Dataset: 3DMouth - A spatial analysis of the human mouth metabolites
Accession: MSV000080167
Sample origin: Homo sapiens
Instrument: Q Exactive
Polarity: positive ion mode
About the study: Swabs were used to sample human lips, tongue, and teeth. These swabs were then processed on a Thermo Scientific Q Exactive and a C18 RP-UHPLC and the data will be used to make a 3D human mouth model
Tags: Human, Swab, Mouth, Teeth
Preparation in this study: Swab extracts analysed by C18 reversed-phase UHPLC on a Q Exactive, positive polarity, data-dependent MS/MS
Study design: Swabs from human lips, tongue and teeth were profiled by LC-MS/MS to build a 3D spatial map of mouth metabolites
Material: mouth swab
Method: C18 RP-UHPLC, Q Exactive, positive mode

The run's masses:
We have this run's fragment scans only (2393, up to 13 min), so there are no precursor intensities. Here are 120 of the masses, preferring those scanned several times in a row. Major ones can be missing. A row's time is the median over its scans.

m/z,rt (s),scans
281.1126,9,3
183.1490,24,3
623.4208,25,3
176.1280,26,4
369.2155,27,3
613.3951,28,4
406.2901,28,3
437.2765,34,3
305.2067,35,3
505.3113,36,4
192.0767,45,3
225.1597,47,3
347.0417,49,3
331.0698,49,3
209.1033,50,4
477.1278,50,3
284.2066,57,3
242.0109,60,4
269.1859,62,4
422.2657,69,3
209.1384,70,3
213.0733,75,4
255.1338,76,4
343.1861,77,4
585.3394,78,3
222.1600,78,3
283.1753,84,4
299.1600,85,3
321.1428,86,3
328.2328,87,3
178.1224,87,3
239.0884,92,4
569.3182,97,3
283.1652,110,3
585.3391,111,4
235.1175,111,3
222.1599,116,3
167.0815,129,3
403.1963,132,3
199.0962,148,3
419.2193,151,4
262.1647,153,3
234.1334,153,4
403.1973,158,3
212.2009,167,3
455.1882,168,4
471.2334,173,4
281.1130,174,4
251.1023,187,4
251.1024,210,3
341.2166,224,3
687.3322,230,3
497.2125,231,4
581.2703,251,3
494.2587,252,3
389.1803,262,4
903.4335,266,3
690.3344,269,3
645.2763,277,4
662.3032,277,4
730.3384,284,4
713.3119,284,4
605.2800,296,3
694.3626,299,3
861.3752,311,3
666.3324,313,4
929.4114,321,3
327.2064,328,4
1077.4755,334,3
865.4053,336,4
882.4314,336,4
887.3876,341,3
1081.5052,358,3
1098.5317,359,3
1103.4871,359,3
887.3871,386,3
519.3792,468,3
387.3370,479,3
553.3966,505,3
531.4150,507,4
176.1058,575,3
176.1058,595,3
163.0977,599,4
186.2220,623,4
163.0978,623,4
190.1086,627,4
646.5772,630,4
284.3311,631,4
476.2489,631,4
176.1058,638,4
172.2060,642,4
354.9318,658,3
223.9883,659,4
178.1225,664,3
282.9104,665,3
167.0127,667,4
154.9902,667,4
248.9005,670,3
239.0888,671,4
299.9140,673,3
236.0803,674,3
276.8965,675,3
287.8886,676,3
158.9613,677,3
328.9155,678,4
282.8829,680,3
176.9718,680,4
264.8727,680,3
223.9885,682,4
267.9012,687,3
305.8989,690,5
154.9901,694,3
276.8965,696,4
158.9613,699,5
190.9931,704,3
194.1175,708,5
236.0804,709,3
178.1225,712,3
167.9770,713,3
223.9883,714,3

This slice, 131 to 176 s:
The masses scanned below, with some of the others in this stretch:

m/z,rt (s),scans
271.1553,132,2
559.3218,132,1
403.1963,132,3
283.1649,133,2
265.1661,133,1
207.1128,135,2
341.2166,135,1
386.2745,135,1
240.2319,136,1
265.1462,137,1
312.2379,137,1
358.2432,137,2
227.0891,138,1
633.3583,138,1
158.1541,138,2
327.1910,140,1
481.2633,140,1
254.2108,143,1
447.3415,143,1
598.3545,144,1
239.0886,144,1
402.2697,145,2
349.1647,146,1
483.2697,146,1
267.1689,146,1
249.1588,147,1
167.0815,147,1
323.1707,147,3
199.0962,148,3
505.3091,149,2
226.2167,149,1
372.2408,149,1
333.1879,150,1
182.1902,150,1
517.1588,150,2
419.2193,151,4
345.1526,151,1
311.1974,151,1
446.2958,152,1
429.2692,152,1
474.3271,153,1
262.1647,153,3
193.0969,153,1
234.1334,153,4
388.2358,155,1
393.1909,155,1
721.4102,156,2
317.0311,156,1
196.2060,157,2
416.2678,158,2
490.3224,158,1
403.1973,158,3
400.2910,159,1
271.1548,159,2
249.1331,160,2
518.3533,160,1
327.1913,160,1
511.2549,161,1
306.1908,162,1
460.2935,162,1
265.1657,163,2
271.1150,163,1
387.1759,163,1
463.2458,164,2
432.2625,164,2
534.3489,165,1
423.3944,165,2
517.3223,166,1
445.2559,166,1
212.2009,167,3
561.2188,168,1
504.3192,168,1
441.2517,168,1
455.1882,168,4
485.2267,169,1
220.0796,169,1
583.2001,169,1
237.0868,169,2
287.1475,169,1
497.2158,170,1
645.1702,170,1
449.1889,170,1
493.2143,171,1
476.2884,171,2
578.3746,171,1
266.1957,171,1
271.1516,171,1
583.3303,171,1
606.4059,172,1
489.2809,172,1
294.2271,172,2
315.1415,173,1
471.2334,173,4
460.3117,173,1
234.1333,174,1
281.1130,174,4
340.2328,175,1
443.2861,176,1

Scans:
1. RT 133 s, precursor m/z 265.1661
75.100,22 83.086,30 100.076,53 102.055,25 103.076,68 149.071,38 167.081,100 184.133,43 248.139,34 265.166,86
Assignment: Likely formula C13H20N4O2 ([M+H]+, ion C13H21N4O2+). Likely class: Benzene and substituted derivatives.
Assigned peaks:
83.086 C6H11+
100.076 C5H10NO+
102.055 C4H8NO2+
103.076 C5H11O2+
149.071 C8H9N2O+
167.081 C8H11N2O2+ (loss of C5H10N2)
184.133 C10H18NO2+ (loss of C3H3N3)
248.139 C13H18N3O2+ (loss of NH3)
265.166 C13H21N4O2+ precursor

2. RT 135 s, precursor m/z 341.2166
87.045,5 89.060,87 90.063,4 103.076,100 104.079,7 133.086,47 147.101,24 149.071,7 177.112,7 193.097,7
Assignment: [M+H]+ of C15H32O8; a weak lead is COCCOCCOCCOCCOCCOCCOCCO or something close to it. Likely class: Organooxygen compounds.
Assigned peaks:
87.045 C4H7O2+
89.060 C4H9O2+
103.076 C5H11O2+
133.086 C6H13O3+
147.101 C7H15O3+
177.112 C8H17O4+
Possible structures for C15H32O8 [M+H]+ (probability):
COCCOCCOCCOCCOCCOCCOCCO: 0.41
other: 0.59

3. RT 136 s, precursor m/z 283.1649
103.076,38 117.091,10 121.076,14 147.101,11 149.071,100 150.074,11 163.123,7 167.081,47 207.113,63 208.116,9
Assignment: Likely formula C14H22N2O4 ([M+H]+, ion C14H23N2O4+). Likely class: Benzene and substituted derivatives.
Assigned peaks:
103.076 C5H11O2+
117.091 C6H13O2+
121.076 C7H9N2+
147.101 C7H15O3+
149.071 C8H9N2O+
163.123 C10H15N2+
167.081 C8H11N2O2+
207.113 C11H15N2O2+ (loss of C3H8O2)

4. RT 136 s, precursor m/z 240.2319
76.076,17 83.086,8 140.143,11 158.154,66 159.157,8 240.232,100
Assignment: Likely formula C15H29NO ([M+H]+, ion C15H30NO+). Likely class: Organonitrogen compounds.
Assigned peaks:
76.076 C3H10NO+
83.086 C6H11+
140.143 C9H18N+
158.154 C9H20NO+ (loss of C6H10)
240.232 C15H30NO+ precursor
Possible structures for C15H29NO [M+H]+ (probability):
N-(2-cyclohexyloxypropyl)cyclohexanamine, CC(CNC1CCCCC1)OC1CCCCC1: 0.07
1-(dicyclohexylamino)propan-2-ol, CC(O)CN(C1CCCCC1)C1CCCCC1: 0.06
N-(2-cyclohexyloxyethyl)-N-methylcyclohexanamine, CN(CCOC1CCCCC1)C1CCCCC1: 0.06
other: 0.81

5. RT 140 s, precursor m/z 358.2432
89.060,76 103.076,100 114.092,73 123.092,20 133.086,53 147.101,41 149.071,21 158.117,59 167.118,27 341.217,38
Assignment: Comes out with scan 2, and together they fit one molecule, C15H32O8, as [M+H]+ there and [M+NH4]+ here. That would make the ion C15H36NO8+.
Assigned peaks:
89.060 C4H9O2+
103.076 C5H11O2+
133.086 C6H13O3+
147.101 C7H15O3+
158.117 C8H16NO2+
341.217 C15H33O8+ (loss of NH3)

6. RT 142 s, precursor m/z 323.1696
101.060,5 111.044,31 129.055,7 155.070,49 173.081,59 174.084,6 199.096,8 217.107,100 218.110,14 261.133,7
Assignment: The ion is C14H27O8+. Likely class: Fatty Acyls.
Assigned peaks:
101.060 C5H9O2+
111.044 C6H7O2+
129.055 C6H9O3+
173.081 C8H13O4+
217.107 C10H17O5+
261.133 C12H21O6+ (loss of C2H6O2)

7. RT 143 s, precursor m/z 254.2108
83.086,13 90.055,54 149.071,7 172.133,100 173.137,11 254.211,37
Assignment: The ion is C15H28NO2+.
Assigned peaks:
83.086 C6H11+
90.055 C3H8NO2+
172.133 C9H18NO2+ (loss of C6H10)
254.211 C15H28NO2+ precursor

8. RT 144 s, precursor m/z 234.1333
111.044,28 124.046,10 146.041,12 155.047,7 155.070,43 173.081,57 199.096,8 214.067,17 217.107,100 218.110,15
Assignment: The ion is C10H20NO5+.
Assigned peaks:
111.044 C6H7O2+
173.081 C8H13O4+ (loss of C2H7NO)
199.096 C10H15O4+ (loss of H2O + NH3)
217.107 C10H17O5+ (loss of NH3)

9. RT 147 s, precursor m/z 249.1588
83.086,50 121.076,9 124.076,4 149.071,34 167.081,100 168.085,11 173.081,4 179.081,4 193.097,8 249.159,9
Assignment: Likely formula C14H20N2O2 ([M+H]+, ion C14H21N2O2+). Likely class: Benzene and substituted derivatives.
Assigned peaks:
83.086 C6H11+
121.076 C7H9N2+
124.076 C7H10NO+
149.071 C8H9N2O+
167.081 C8H11N2O2+ (loss of C6H10)
179.081 C9H11N2O2+ (loss of C5H10)
193.097 C10H13N2O2+ (loss of C4H8)
249.159 C14H21N2O2+ precursor

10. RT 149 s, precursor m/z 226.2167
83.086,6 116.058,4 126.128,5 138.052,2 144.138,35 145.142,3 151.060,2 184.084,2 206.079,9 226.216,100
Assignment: Likely formula C14H27NO ([M+H]+, ion C14H28NO+). Likely class: Organonitrogen compounds.
Assigned peaks:
83.086 C6H11+
126.128 C8H16N+
144.138 C8H18NO+ (loss of C6H10)
226.216 C14H28NO+ precursor
Possible structures for C14H27NO [M+H]+ (probability):
2-(dicyclohexylamino)ethanol, OCCN(C1CCCCC1)C1CCCCC1: 0.27
N-cyclohexyloctanamide, CCCCCCCC(=O)NC1CCCCC1: 0.05
other: 0.68

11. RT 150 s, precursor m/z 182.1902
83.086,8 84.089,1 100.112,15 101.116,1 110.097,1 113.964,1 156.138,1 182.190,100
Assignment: The ion is C12H24N+. Likely class: Organonitrogen compounds.
Assigned peaks:
83.086 C6H11+ (loss of C6H13N)
100.112 C6H14N+ (loss of C6H10)
110.097 C7H12N+ (loss of C5H12)
182.190 C12H24N+ precursor

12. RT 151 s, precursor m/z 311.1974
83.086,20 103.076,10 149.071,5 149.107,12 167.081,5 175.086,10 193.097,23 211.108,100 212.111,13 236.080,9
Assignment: Likely formula C16H26N2O4 ([M+H]+, ion C16H27N2O4+). Likely class: Benzene and substituted derivatives.
Assigned peaks:
83.086 C6H11+
103.076 C5H11O2+
149.071 C8H9N2O+
149.107 C9H13N2+
167.081 C8H11N2O2+
193.097 C10H13N2O2+
211.108 C10H15N2O3+

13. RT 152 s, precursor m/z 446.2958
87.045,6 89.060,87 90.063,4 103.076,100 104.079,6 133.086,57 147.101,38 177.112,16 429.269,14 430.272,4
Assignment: Likely formula C19H40O10 ([M+NH4]+, ion C19H44NO10+). Likely class: Organooxygen compounds.
Assigned peaks:
87.045 C4H7O2+
89.060 C4H9O2+
103.076 C5H11O2+
133.086 C6H13O3+
147.101 C7H15O3+
177.112 C8H17O4+
429.269 C19H41O10+ (loss of NH3)
Possible structures for C19H40O10 [M+NH4]+ (probability):
nonaethylene glycol monomethyl ether, COCCOCCOCCOCCOCCOCCOCCOCCOCCO: 0.50
other: 0.50

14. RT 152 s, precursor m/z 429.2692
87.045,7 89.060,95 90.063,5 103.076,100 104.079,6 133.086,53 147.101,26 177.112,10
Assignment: Appears at about the same time as scan 13, and together they fit one molecule, C19H40O10, as [M+NH4]+ there and [M+H]+ here. Likely nonaethylene glycol monomethyl ether, COCCOCCOCCOCCOCCOCCOCCOCCOCCO (C19H40O10, [M+H]+). Likely class: Organooxygen compounds.
Assigned peaks:
87.045 C4H7O2+
89.060 C4H9O2+
103.076 C5H11O2+ (piece *CCOCCOC)
133.086 C6H13O3+
147.101 C7H15O3+ (piece *CCOCCOCCOC)
177.112 C8H17O4+
Possible structures for C19H40O10 [M+H]+ (probability):
nonaethylene glycol monomethyl ether, COCCOCCOCCOCCOCCOCCOCCOCCOCCO: 0.76
other: 0.24

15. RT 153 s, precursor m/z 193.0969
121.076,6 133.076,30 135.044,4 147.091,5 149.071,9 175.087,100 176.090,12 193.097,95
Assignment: The ion is C10H13N2O2+.
Assigned peaks:
121.076 C7H9N2+ (loss of C3H4O2)
133.076 C8H9N2+ (loss of C2H4O2)
135.044 C8H7O2+ (loss of C2H6N2)
147.091 C9H11N2+ (loss of CH2O2)
149.071 C8H9N2O+ (loss of C2H4O)
175.087 C10H11N2O+ (loss of H2O)
193.097 C10H13N2O2+ precursor

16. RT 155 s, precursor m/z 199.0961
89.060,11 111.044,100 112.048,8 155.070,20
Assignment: The ion is C10H15O4+.
Assigned peaks:
89.060 C4H9O2+
111.044 C6H7O2+ (loss of C4H8O2)

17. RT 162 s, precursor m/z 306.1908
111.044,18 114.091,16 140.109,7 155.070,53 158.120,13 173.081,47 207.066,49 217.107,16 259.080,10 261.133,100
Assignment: Neutral losses: C2H7N to 261.133. By mass alone: 158.120 C8H16NO2+. Formula: undetermined. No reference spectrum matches.

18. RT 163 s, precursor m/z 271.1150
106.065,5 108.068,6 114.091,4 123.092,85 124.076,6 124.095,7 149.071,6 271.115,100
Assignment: The ion is C11H20NaO6+. This ion alone may not settle the call.

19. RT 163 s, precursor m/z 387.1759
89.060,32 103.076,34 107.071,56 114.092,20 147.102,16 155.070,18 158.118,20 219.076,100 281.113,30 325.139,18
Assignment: [M+H]+ of C17H26N2O8; a weak lead is Cc1ccc(NC(=O)OCCOCCO)cc1NC(=O)OCCOCCO or something close to it.
Assigned peaks:
89.060 C4H9O2+
103.076 C5H11O2+
107.071 C4H11O3+
114.092 C6H12NO+
147.102 C7H15O3+
158.118 C8H16NO2+
281.113 C13H17N2O5+
325.139 C15H21N2O6+ (loss of C2H6O2)
Possible structures for C17H26N2O8 [M+H]+ (probability):
Cc1ccc(NC(=O)OCCOCCO)cc1NC(=O)OCCOCCO: 0.41
Cc1c(NC(=O)OCCOCCO)cccc1NC(=O)OCCOCCO: 0.13
other: 0.46

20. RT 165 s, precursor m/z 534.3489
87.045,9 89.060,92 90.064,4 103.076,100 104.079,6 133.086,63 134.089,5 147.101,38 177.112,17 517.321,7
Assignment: Likely COCCOCCOCCOCCOCCOCCOCCOCCOCCOCCOCCO (C23H48O12, [M+NH4]+). Likely class: Organooxygen compounds.
Assigned peaks:
87.045 C4H7O2+
89.060 C4H9O2+
103.076 C5H11O2+ (piece *CCOCCOC)
133.086 C6H13O3+
147.101 C7H15O3+ (piece *CCOCCOCCOC)
177.112 C8H17O4+
517.321 C23H49O12+ (loss of NH3)
Possible structures for C23H48O12 [M+NH4]+ (probability):
COCCOCCOCCOCCOCCOCCOCCOCCOCCOCCOCCO: 0.77
other: 0.23

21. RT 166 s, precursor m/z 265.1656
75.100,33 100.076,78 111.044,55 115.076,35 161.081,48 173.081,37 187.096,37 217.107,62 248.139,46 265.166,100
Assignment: Best ion formula, uncertain: C13H21N4O2+.
Assigned peaks:
100.076 C5H10NO+
111.044 C6H7O2+
115.076 C6H11O2+
161.081 C8H9N4+
187.096 C10H11N4+
217.107 C11H13N4O+
248.139 C13H18N3O2+ (loss of NH3)
265.166 C13H21N4O2+ precursor

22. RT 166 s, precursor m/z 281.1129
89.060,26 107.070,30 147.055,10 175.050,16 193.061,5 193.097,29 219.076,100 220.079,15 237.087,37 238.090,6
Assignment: Tentative formulas, best first: C13H17N2O5+ 0.55. Top candidate: [M+H]+ of C13H16N2O5. Under C13H17N2O5+: fragment formulas: 237.087 C11H13N2O4+, 219.076 C11H11N2O3+, 193.097 C10H13N2O2+, 193.061 C9H9N2O3+, 175.050 C9H7N2O2+, 147.055 C8H7N2O+, 107.070 C4H11O3+, 89.060 C4H9O2+. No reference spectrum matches.

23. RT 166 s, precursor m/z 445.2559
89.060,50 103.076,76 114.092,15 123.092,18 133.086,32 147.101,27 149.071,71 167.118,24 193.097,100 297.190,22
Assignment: By mass alone: 89.060 C4H9O2+. Possible markers: 89.060 (polyethylene glycol unit). Tentative formulas, best first: C21H37N2O8+ 0.10. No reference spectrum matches.

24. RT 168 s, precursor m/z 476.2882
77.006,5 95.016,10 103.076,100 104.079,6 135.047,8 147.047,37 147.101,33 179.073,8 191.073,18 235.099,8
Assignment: Best ion formula, uncertain: C20H46NO9S+.
Assigned peaks:
77.006 C2H5OS+
95.016 C2H7O2S+
103.076 C5H11O2+
135.047 C5H11O2S+
147.047 C6H11O2S+
147.101 C7H15O3+
179.073 C7H15O3S+
191.073 C8H15O3S+

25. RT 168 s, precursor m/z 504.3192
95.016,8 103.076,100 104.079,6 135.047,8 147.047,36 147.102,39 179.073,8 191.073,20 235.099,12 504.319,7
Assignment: Tentative formulas, best first: C26H50NO4S2+ 0.18. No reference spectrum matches.

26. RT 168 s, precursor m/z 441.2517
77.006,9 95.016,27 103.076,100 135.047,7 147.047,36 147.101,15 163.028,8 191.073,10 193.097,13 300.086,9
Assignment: Best ion formula, uncertain: C20H41O8S+.
Assigned peaks:
77.006 C2H5OS+
95.016 C2H7O2S+
103.076 C5H11O2+
135.047 C5H11O2S+
147.047 C6H11O2S+
147.101 C7H15O3+
191.073 C8H15O3S+
Possible structures for C20H40O8S [M+H]+ (probability):
COCCOCCOCCSCCOCCOCCOCCC(=O)OC(C)(C)C: 0.37
other: 0.63

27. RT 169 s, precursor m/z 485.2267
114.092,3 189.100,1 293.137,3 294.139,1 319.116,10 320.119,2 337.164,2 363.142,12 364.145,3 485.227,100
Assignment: Likely formula C25H30N6O3 ([M+Na]+, ion C25H30N6NaO3+).
Assigned peaks:
114.092 C6H12NO+
485.227 C25H30N6NaO3+ precursor

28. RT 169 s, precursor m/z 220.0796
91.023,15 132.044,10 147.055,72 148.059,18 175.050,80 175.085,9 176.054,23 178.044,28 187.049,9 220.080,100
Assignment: The ion is C11H11N2O3+. What was isolated is the M+1 isotope of that ion.

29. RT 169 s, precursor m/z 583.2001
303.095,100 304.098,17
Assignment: Tentative formulas, best first: C22H35N2O16+ 0.15. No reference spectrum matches.

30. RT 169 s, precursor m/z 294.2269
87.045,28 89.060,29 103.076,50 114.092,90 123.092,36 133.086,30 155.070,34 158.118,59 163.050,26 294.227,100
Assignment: Best ion formula, uncertain: C14H32NO5+. A better scan would help confirm this.
Assigned peaks:
87.045 C4H7O2+
89.060 C4H9O2+
103.076 C5H11O2+
133.086 C6H13O3+
158.118 C8H16NO2+
294.227 C14H32NO5+ precursor

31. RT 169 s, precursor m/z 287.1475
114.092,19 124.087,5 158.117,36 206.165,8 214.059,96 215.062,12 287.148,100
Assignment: Best ion formula, uncertain: C13H20N4NaO2+. This ion alone may not settle the call.
Assigned peaks:
114.092 C6H12NO+
124.087 C6H10N3+
158.117 C8H16NO2+
206.165 C12H20N3+ (loss of CNNaO2)
214.059 C9H9N3NaO2+ (loss of C4H11N)
287.148 C13H20N4NaO2+ precursor

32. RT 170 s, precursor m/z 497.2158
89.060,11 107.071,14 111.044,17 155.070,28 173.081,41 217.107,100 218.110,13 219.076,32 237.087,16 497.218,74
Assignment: Probably not a sample metabolite as such: magnesium adduct ion, MgC17H37N4O9S+. A better scan would help confirm this.

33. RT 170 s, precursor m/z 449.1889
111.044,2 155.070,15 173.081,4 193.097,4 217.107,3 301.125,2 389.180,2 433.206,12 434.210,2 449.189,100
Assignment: Likely formula C20H30N2O8 ([M+Na]+, ion C20H30N2NaO8+). This ion alone may not settle the call.
Assigned peaks:
111.044 C6H7O2+
301.125 C12H22NaO7+
449.189 C20H30N2NaO8+ precursor

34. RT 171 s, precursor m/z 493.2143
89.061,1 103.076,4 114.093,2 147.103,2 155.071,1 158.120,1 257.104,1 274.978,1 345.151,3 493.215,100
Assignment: Likely formula C22H34N2O9 ([M+Na]+, ion C22H34N2NaO9+). This ion alone may not settle the call.
Assigned peaks:
89.061 C4H9O2+
103.076 C5H11O2+
114.093 C6H12NO+
147.103 C7H15O3+
158.120 C8H16NO2+
493.215 C22H34N2NaO9+ precursor

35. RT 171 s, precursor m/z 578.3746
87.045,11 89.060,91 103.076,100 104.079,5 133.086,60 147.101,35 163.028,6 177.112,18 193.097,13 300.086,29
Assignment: Likely COCCOCCOCCOCCOCCOCCOCCOCCOCCOCCOCCOCCO (C25H52O13, [M+NH4]+). Likely class: Organooxygen compounds.
Assigned peaks:
87.045 C4H7O2+
89.060 C4H9O2+
103.076 C5H11O2+ (piece *CCOCCOC)
133.086 C6H13O3+
147.101 C7H15O3+ (piece *CCOCCOCCOC)
177.112 C8H17O4+
Possible structures for C25H52O13 [M+NH4]+ (probability):
COCCOCCOCCOCCOCCOCCOCCOCCOCCOCCOCCOCCO: 0.70
other: 0.30

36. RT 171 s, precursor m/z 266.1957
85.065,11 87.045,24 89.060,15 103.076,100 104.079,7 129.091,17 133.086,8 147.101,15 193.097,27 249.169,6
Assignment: Best ion formula, uncertain: C12H28NO5+.
Assigned peaks:
85.065 C5H9O+
87.045 C4H7O2+
89.060 C4H9O2+
103.076 C5H11O2+
129.091 C7H13O2+
133.086 C6H13O3+
147.101 C7H15O3+
249.169 C12H25O5+ (loss of NH3)
Possible structures for C12H24O5 [M+NH4]+ (probability):
3-[2-[2-[2-(2-methoxyethoxy)ethoxy]ethoxy]ethoxy]prop-1-ene, C=CCOCCOCCOCCOCCOC: 0.28
other: 0.72

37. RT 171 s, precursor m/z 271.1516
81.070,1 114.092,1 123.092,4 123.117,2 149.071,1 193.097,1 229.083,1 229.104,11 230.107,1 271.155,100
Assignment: Likely formula C12H24O5 ([M+Na]+, ion C12H24NaO5+). Likely class: Organooxygen compounds. This ion alone may not settle the call.
Assigned peaks:
81.070 C6H9+
123.117 C9H15+
229.104 C9H18NaO5+ (loss of C3H6)
271.155 C12H24NaO5+ precursor

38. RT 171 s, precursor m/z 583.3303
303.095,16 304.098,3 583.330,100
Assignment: Appears at about the same time as scan 35, and the two masses fit one molecule, C25H52O13, as [M+NH4]+ there and [M+Na]+ here. Tentatively COCCOCCOCCOCCOCCOCCOCCOCCOCCOCCOCCOCCO (C25H52O13, [M+Na]+). Likely class: Organooxygen compounds. This ion alone may not settle the call.
Assigned peaks:
303.095 C9H19O11+
583.330 C25H52NaO13+ precursor

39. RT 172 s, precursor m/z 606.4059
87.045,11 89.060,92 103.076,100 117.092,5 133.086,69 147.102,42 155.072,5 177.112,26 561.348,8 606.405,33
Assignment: Likely formula C27H56O13 ([M+NH4]+, ion C27H60NO13+). Likely class: Organooxygen compounds.
Assigned peaks:
87.045 C4H7O2+
89.060 C4H9O2+
103.076 C5H11O2+
117.092 C6H13O2+
133.086 C6H13O3+
147.102 C7H15O3+
177.112 C8H17O4+
561.348 C25H53O13+ (loss of C2H7N)
606.405 C27H60NO13+ precursor
Possible structures for C27H56O13 [M+NH4]+ (probability):
CCOCCOCCOCCOCCOCCOCCOCCOCCOCCOCCOCCOCCOC: 0.40
CCCOCCOCCOCCOCCOCCOCCOCCOCCOCCOCCOCCOCCO: 0.06
other: 0.54

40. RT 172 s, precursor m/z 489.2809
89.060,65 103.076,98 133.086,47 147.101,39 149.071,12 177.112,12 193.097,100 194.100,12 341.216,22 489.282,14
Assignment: Likely formula C23H40N2O9 ([M+H]+, ion C23H41N2O9+).
Assigned peaks:
89.060 C4H9O2+
103.076 C5H11O2+
133.086 C6H13O3+
147.101 C7H15O3+
149.071 C8H9N2O+
177.112 C8H17O4+
193.097 C10H13N2O2+
341.216 C15H33O8+
489.282 C23H41N2O9+ precursor

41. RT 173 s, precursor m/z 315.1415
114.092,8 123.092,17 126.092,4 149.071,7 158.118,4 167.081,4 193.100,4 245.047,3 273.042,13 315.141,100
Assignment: Formula: undetermined. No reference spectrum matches.

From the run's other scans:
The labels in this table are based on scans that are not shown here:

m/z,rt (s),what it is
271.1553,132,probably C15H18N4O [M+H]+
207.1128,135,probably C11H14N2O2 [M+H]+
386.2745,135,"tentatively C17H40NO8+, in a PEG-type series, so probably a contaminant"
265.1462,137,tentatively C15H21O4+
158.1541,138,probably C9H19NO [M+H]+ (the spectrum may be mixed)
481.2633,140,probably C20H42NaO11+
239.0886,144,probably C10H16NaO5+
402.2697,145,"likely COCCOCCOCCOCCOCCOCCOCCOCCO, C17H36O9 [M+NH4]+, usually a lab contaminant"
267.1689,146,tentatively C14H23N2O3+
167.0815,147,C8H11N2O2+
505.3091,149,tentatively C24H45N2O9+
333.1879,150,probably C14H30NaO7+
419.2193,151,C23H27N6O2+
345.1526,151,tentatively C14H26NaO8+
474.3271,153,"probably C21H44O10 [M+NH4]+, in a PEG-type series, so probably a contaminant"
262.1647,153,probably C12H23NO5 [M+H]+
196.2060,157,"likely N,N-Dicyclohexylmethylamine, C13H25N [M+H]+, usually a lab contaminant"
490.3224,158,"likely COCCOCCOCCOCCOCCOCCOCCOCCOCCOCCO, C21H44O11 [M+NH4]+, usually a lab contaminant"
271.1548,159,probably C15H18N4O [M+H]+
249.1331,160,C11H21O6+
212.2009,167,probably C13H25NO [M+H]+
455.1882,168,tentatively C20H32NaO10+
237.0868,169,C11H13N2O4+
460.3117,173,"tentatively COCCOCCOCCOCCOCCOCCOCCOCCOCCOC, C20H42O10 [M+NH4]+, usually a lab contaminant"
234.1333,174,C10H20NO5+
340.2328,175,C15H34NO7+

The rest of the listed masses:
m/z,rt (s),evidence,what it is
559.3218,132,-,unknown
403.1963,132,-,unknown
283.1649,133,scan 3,probably C14H22N2O4 [M+H]+
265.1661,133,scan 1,probably C13H20N4O2 [M+H]+
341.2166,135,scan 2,"tentatively COCCOCCOCCOCCOCCOCCOCCO or an isomer, C15H32O8 [M+H]+, usually a lab contaminant"
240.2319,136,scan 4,probably C15H29NO [M+H]+
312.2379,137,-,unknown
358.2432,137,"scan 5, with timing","probably [M+NH4]+ of the molecule that gives 341.2166 (tentatively COCCOCCOCCOCCOCCOCCOCCO or an isomer), usually a lab contaminant"
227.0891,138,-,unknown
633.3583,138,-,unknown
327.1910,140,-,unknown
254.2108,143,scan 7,C15H28NO2+
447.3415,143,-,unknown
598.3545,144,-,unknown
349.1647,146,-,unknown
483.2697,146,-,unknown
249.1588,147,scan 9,probably C14H20N2O2 [M+H]+
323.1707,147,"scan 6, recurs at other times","C14H27O8+ (perhaps background, or a peak's tail)"
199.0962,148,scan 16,C10H15O4+
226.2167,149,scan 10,probably C14H27NO [M+H]+
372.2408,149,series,"likely an ethoxylated polymer, in a series 44.026 Da apart in neutral mass"
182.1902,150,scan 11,C12H24N+
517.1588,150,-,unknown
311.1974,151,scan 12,probably C16H26N2O4 [M+H]+
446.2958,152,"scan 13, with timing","probably [M+NH4]+ of the molecule that gives 429.2692 (likely nonaethylene glycol monomethyl ether), usually a lab contaminant"
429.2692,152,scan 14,"likely nonaethylene glycol monomethyl ether, C19H40O10 [M+H]+, usually a lab contaminant"
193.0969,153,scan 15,C10H13N2O2+
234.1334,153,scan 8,C10H20NO5+
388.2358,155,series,"likely an ethoxylated polymer, in a series 44.026 Da apart in neutral mass"
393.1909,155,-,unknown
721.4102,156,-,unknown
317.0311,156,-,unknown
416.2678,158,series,"likely an ethoxylated polymer, in a series 44.026 Da apart in neutral mass"
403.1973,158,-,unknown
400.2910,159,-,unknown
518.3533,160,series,"likely an ethoxylated polymer, in a series 44.026 Da apart in neutral mass"
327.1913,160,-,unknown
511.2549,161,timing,"probably [M+K]+ of the molecule that gives 490.3224 (likely COCCOCCOCCOCCOCCOCCOCCOCCOCCOCCO), usually a lab contaminant"
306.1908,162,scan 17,unknown
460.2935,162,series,"likely an ethoxylated polymer, in a series 44.026 Da apart in neutral mass"
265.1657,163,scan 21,tentatively C13H21N4O2+
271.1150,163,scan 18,probably C11H20NaO6+
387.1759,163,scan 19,"tentatively Cc1ccc(NC(=O)OCCOCCO)cc1NC(=O)OCCOCCO or an isomer, C17H26N2O8 [M+H]+, usually a lab contaminant"
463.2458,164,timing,probably [M+H]+ of the molecule that gives 485.2267 (C25H30N6O3)
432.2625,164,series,"likely an ethoxylated polymer, in a series 44.026 Da apart in neutral mass"
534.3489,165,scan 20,"likely COCCOCCOCCOCCOCCOCCOCCOCCOCCOCCOCCO, C23H48O12 [M+NH4]+, usually a lab contaminant"
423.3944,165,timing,probably [2M+H]+ of the molecule that gives 212.2009 (C13H25NO)
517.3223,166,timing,"probably [M+H]+ of the molecule that gives 534.3489 (likely COCCOCCOCCOCCOCCOCCOCCOCCOCCOCCOCCO), usually a lab contaminant"
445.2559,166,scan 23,unknown
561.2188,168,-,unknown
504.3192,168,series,"likely an ethoxylated polymer, in a series 44.026 Da apart in neutral mass"
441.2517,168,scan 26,"tentatively C20H41O8S+, in a PEG-type series, so probably a contaminant"
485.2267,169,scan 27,probably C25H30N6O3 [M+Na]+
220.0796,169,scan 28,perhaps an isotope peak of C11H11N2O3+
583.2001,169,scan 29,unknown
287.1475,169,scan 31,tentatively C13H20N4NaO2+
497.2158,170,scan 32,probably a magnesium adduct ion
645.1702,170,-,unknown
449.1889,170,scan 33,probably C20H30N2O8 [M+Na]+
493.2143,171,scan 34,probably C22H34N2O9 [M+Na]+
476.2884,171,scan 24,"tentatively C20H46NO9S+, in a PEG-type series, so probably a contaminant"
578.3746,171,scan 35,"likely COCCOCCOCCOCCOCCOCCOCCOCCOCCOCCOCCOCCO, C25H52O13 [M+NH4]+, usually a lab contaminant"
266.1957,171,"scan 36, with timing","probably [M+NH4]+ of the molecule that gives 271.1516 (C12H24O5), in a PEG-type series, so probably a contaminant"
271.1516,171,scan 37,"probably C12H24O5 [M+Na]+, in a PEG-type series, so probably a contaminant"
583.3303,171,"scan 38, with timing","probably [M+Na]+ of the molecule that gives 578.3746 (likely COCCOCCOCCOCCOCCOCCOCCOCCOCCOCCOCCOCCO), usually a lab contaminant"
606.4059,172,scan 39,probably C27H56O13 [M+NH4]+
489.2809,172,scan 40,probably C23H40N2O9 [M+H]+
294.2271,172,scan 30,"tentatively C14H32NO5+, in a PEG-type series, so probably a contaminant"
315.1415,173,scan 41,unknown
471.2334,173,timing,probably [M+H]+ of the molecule that gives 493.2143 (C22H34N2O9)
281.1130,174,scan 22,unknown
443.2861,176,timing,"probably [M+H]+ of the molecule that gives 460.3117 (tentatively COCCOCCOCCOCCOCCOCCOCCOCCOCCOC), usually a lab contaminant"

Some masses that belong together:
- At 135 s, 2 masses probably come from one molecule, tentatively COCCOCCOCCOCCOCCOCCOCCO or an isomer (C15H32O8), usually a lab contaminant: 341.2166 [M+H]+ and 358.2432 [M+NH4]+.
- At 152 s, 2 masses probably come from one molecule, likely nonaethylene glycol monomethyl ether (C19H40O10), usually a lab contaminant: 429.2692 [M+H]+ and 446.2958 [M+NH4]+.
- At 158 s, 2 masses probably come from one molecule, likely COCCOCCOCCOCCOCCOCCOCCOCCOCCOCCO (C21H44O11), usually a lab contaminant: 490.3224 [M+NH4]+ and 511.2549 [M+K]+.
- At 165 s, 2 masses probably come from one molecule, likely COCCOCCOCCOCCOCCOCCOCCOCCOCCOCCOCCO (C23H48O12), usually a lab contaminant: 534.3489 [M+NH4]+ and 517.3223 [M+H]+.
- At 167 s, 2 masses probably come from one molecule, C13H25NO: 212.2009 [M+H]+ and 423.3944 [2M+H]+.
- At 169 s, 2 masses probably come from one molecule, C25H30N6O3: 485.2267 [M+Na]+ and 463.2458 [M+H]+.
- At 171 s, 2 masses probably come from one molecule, C22H34N2O9: 493.2143 [M+Na]+ and 471.2334 [M+H]+.
- At 171 s, 2 masses probably come from one molecule, likely COCCOCCOCCOCCOCCOCCOCCOCCOCCOCCOCCOCCO (C25H52O13), usually a lab contaminant: 578.3746 [M+NH4]+ and 583.3303 [M+Na]+.
- At 171 s, 2 masses probably come from one molecule, C12H24O5, in a PEG-type series, so probably a contaminant: 271.1516 [M+Na]+ and 266.1957 [M+NH4]+.
- At 173 s, 2 masses probably come from one molecule, tentatively COCCOCCOCCOCCOCCOCCOCCOCCOCCOC (C20H42O10), usually a lab contaminant: 460.3117 [M+NH4]+ and 443.2861 [M+H]+.